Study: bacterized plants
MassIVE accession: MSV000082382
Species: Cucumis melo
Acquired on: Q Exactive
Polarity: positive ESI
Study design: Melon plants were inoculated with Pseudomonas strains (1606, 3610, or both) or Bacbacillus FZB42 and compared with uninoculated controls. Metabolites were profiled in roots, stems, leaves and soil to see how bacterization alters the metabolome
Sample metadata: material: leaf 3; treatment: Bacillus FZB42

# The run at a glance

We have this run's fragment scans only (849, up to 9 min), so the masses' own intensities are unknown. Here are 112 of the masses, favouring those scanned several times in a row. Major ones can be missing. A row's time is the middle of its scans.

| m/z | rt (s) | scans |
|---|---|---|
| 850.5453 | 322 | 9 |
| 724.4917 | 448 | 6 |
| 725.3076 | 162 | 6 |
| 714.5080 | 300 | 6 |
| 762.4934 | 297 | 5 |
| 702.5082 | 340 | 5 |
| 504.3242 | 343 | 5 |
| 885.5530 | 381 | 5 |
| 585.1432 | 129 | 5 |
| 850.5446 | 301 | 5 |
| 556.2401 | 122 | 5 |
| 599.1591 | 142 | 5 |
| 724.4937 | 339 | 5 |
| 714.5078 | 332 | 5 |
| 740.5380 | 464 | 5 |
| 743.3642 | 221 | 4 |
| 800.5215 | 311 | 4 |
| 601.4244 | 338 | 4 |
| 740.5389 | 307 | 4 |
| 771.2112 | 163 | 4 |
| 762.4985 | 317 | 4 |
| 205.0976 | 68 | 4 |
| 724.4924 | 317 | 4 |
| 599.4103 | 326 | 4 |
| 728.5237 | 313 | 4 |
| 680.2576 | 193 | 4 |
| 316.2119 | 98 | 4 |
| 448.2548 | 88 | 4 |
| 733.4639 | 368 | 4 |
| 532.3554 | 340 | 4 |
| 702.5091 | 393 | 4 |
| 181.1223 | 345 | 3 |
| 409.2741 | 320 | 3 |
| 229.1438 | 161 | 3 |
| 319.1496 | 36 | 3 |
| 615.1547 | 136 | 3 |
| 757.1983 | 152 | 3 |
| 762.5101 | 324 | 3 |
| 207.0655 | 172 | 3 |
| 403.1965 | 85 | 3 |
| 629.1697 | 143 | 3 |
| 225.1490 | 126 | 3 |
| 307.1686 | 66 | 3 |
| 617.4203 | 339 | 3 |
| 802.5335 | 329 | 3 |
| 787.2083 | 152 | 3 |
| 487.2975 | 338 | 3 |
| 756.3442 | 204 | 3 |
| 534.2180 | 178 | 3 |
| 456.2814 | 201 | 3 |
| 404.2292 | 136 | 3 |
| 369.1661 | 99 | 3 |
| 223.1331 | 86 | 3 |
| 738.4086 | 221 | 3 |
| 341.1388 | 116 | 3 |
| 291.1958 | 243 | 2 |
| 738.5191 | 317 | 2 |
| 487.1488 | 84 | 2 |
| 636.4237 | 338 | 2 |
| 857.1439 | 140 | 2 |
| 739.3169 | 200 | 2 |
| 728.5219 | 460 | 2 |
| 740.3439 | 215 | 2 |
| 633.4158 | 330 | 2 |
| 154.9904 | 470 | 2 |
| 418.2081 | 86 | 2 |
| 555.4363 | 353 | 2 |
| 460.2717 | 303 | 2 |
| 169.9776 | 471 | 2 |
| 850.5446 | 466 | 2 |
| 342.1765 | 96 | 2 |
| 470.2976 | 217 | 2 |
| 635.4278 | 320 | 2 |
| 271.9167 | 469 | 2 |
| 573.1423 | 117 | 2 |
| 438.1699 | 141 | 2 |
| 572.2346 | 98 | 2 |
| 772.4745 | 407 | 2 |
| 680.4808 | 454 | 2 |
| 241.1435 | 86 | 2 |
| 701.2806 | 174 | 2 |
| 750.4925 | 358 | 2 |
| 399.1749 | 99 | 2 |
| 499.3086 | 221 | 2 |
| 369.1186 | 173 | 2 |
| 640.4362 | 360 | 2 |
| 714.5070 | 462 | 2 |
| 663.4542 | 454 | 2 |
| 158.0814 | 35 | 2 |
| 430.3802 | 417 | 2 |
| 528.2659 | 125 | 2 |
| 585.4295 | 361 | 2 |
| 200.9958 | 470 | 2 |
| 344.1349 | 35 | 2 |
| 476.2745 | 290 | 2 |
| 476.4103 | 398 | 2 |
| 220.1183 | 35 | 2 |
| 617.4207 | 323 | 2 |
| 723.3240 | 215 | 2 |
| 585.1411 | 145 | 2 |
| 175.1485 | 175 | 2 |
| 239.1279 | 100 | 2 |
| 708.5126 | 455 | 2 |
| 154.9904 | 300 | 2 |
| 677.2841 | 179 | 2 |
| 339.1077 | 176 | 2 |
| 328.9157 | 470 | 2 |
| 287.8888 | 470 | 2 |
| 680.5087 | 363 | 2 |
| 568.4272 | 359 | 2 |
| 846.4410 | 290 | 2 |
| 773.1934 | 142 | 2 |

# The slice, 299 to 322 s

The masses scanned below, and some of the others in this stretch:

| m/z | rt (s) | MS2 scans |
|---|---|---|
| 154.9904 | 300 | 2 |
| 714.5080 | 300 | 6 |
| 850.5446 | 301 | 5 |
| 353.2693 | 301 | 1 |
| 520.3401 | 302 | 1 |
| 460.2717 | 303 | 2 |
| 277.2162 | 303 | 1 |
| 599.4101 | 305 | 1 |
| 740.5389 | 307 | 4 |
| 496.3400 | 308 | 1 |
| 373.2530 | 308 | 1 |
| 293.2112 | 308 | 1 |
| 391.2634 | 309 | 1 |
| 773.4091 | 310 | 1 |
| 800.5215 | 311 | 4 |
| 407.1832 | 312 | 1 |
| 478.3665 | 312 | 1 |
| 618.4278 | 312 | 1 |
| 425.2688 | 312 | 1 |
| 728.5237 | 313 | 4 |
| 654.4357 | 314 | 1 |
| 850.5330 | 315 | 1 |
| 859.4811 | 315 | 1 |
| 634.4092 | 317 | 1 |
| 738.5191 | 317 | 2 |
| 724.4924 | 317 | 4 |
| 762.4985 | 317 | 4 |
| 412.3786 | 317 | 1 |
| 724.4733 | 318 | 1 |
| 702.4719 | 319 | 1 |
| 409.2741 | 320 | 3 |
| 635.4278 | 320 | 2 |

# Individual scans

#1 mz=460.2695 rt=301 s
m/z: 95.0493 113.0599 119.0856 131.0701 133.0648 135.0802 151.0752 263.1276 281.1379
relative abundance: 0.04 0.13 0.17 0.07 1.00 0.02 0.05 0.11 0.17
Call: Best ion formula, uncertain: C26H38NO6+.
Fragment ions:
  m/z 113.0599 C6H9O2+
  m/z 119.0856 C9H11+
  m/z 131.0701 C6H11O3+
  m/z 133.0648 C9H9O+
  m/z 151.0752 C9H11O2+
  m/z 263.1276 C15H19O4+
  m/z 281.1379 C15H21O5+

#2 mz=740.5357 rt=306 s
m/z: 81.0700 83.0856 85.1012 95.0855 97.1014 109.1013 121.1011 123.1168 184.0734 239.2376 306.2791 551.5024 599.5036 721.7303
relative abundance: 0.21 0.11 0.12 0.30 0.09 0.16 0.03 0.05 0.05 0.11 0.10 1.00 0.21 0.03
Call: Best ion formula, uncertain: C38H77NO10P+. What was isolated is the M+2 isotope of that ion.

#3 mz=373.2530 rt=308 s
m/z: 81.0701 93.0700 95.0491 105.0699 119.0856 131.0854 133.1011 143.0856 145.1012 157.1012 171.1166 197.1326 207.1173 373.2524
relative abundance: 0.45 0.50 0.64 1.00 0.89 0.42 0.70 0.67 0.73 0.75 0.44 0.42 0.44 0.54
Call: Best ion formula, uncertain: C27H33O+. Another ion of the same compound would help confirm this.
Fragment ions:
  m/z 81.0701 C6H9+
  m/z 93.0700 C7H9+
  m/z 95.0491 C6H7O+
  m/z 105.0699 C8H9+
  m/z 119.0856 C9H11+
  m/z 131.0854 C10H11+
  m/z 133.1011 C10H13+
  m/z 143.0856 C11H11+
  m/z 145.1012 C11H13+
  m/z 157.1012 C12H13+
  m/z 171.1166 C13H15+
  m/z 197.1326 C15H17+
  m/z 207.1173 C16H15+
  m/z 373.2524 precursor

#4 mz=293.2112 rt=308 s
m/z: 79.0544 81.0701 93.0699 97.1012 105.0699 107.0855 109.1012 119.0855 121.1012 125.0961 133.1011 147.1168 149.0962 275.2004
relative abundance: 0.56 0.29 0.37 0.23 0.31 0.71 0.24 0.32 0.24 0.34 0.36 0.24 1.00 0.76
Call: Tentatively the lipid FA 18:4;O (C18H28O3, [M+H]+).
Fragment ions:
  m/z 79.0544 C6H7+
  m/z 81.0701 C6H9+
  m/z 93.0699 C7H9+
  m/z 97.1012 C7H13+
  m/z 105.0699 C8H9+
  m/z 107.0855 C8H11+
  m/z 109.1012 C8H13+
  m/z 119.0855 C9H11+
  m/z 121.1012 C9H13+
  m/z 125.0961 C8H13O+
  m/z 133.1011 C10H13+
  m/z 147.1168 C11H15+
  m/z 149.0962 C10H13O+
  m/z 275.2004 C18H27O2+ (loss of H2O)

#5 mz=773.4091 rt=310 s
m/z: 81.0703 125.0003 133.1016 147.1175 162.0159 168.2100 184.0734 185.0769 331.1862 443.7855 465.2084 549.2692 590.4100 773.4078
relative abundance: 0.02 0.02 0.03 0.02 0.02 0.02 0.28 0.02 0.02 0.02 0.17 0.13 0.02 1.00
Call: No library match. No confident formula. Small ions: 147.1175 C11H15+, 133.1016 C10H13+, 81.0703 C6H9+.

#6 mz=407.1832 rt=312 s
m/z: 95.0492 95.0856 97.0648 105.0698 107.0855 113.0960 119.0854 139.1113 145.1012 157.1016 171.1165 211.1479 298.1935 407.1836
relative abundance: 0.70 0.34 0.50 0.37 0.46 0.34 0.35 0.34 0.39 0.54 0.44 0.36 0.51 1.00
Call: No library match. Formula candidates: C23H28NaO5+ 0.12. Small ions: 171.1165 C13H15+, 157.1016 C12H13+, 145.1012 C11H13+, 119.0854 C9H11+, 113.0960 C7H13O+, 107.0855 C8H11+, 105.0698 C8H9+, 97.0648 C6H9O+, 95.0856 C7H11+, 95.0492 C6H7O+.

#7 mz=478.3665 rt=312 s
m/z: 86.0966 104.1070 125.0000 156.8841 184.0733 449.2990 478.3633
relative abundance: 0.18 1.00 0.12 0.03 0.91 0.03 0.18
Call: Ion C25H53NO5P+, likely [M+H]+ of C25H52NO5P; structure open. Likely class: Glycerophospholipids.
Fragment ions:
  m/z 86.0966 C5H12N+
  m/z 104.1070 C5H14NO+
  m/z 125.0000 C2H6O4P+
  m/z 184.0733 C5H15NO4P+
  m/z 478.3633 precursor

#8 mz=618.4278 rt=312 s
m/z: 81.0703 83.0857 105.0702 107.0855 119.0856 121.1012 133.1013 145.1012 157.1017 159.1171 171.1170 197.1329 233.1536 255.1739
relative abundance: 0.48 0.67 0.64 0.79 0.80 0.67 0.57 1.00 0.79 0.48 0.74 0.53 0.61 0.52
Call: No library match. Formula candidates: C38H56N3O4+ 0.24. Small ions: 171.1170 C13H15+, 159.1171 C12H15+, 157.1017 C12H13+, 145.1012 C11H13+, 133.1013 C10H13+, 121.1012 C9H13+, 119.0856 C9H11+, 107.0855 C8H11+, 105.0702 C8H9+, 83.0857 C6H11+, 81.0703 C6H9+.

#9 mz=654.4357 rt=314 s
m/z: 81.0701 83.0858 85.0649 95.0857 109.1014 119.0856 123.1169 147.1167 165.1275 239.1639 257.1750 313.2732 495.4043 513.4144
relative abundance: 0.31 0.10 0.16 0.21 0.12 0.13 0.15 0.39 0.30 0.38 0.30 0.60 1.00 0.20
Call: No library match. Formula candidates: C32H65NO10P+ 0.51; C39H60NO7+ 0.16. Assuming C32H65NO10P+: assigned ions: 513.4144 C30H57O6+, 495.4043 C30H55O5+, 313.2732 C19H37O3+, 257.1750 C14H25O4+, 239.1639 C14H23O3+, 165.1275 C11H17O+, 147.1167 C11H15+, 123.1169 C9H15+, 119.0856 C9H11+, 109.1014 C8H13+, 95.0857 C7H11+, 85.0649 C5H9O+, 83.0858 C6H11+, 81.0701 C6H9+. Losses from the precursor: C2H8NO4P to 513.4144.

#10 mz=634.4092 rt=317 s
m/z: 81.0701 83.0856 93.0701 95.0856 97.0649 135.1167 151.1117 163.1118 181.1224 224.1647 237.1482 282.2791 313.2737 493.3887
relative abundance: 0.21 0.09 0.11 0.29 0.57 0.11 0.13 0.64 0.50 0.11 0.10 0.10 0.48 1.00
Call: Best ion formula, uncertain: C32H61NO9P+.
Fragment ions:
  m/z 81.0701 C6H9+
  m/z 83.0856 C6H11+
  m/z 93.0701 C7H9+
  m/z 95.0856 C7H11+
  m/z 97.0649 C6H9O+
  m/z 135.1167 C10H15+
  m/z 151.1117 C10H15O+
  m/z 163.1118 C11H15O+
  m/z 181.1224 C11H17O2+
  m/z 224.1647 C13H22NO2+
  m/z 237.1482 C14H21O3+
  m/z 282.2791 C18H36NO+
  m/z 313.2737 C19H37O3+
  m/z 493.3887 C30H53O5+

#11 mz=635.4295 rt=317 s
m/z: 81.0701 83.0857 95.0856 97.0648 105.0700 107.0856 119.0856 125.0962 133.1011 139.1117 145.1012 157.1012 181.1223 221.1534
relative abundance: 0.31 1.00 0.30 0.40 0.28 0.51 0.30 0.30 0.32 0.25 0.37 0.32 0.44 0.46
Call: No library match. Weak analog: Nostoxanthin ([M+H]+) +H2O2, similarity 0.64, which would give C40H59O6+. Formula candidates: C33H64O9P+ 0.41; C40H59O6+ 0.13. Small ions: 157.1012 C12H13+, 145.1012 C11H13+, 139.1117 C9H15O+, 133.1011 C10H13+, 125.0962 C8H13O+, 119.0856 C9H11+, 107.0856 C8H11+, 105.0700 C8H9+, 97.0648 C6H9O+, 95.0856 C7H11+, 83.0857 C6H11+, 81.0701 C6H9+.

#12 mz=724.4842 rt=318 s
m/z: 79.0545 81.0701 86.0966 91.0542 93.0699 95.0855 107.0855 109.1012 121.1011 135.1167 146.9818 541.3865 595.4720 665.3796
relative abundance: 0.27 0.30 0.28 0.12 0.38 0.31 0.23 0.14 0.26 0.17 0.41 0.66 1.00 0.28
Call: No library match. No confident formula. Small ions: 135.1167 C10H15+, 121.1011 C9H13+, 109.1012 C8H13+, 107.0855 C8H11+, 95.0855 C7H11+, 93.0699 C7H9+, 91.0542 C7H7+, 86.0966 C5H12N+, 81.0701 C6H9+, 79.0545 C6H7+.

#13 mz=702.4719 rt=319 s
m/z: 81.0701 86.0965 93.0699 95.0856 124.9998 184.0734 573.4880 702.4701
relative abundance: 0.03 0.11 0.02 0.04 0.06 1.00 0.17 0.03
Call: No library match. Formula candidates: C37H69NO9P+ 0.64. Assuming C37H69NO9P+: assigned product ions: 184.0734 C5H15NO4P+, 124.9998 C2H6O4P+, 86.0965 C5H12N+.

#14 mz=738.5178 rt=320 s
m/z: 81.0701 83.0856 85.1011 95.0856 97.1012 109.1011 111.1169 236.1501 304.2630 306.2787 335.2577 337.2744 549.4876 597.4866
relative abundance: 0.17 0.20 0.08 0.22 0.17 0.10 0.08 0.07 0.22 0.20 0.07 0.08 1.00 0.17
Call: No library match. Formula candidates: C41H72NO10+ 0.42. Small ions: 111.1169 C8H15+, 109.1011 C8H13+, 97.1012 C7H13+, 95.0856 C7H11+, 85.1011 C6H13+, 83.0856 C6H11+, 81.0701 C6H9+.

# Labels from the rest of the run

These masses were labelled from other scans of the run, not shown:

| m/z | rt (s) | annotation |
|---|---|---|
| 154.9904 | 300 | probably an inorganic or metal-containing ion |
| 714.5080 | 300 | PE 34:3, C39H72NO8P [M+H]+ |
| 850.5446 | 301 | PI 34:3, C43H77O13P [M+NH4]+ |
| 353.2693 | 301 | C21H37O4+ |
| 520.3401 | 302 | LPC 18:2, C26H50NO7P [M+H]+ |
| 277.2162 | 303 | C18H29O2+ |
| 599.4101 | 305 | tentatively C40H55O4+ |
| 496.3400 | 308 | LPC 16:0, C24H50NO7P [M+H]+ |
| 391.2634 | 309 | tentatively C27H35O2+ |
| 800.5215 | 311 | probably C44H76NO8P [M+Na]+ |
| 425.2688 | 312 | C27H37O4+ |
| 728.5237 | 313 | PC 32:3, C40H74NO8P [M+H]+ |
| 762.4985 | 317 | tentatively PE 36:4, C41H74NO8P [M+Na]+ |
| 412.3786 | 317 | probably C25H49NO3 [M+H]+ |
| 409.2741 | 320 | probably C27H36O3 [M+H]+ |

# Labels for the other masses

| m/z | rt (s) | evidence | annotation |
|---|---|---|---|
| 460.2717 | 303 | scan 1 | tentatively C26H38NO6+ |
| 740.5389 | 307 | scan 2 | perhaps an isotope peak of C38H77NO10P+ |
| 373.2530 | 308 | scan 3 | tentatively C27H33O+ |
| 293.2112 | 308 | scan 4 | tentatively FA 18:4;O, C18H28O3 [M+H]+ |
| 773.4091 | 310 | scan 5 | unknown |
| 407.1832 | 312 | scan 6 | unknown |
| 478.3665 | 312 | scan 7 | probably C25H52NO5P [M+H]+ |
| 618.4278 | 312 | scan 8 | unknown |
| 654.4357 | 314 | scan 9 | unknown |
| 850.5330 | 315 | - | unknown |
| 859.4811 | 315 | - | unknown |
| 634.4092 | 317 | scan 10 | tentatively C32H61NO9P+ |
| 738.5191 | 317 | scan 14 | unknown |
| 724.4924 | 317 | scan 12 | unknown |
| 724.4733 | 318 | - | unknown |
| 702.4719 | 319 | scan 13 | unknown |
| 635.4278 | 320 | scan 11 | unknown |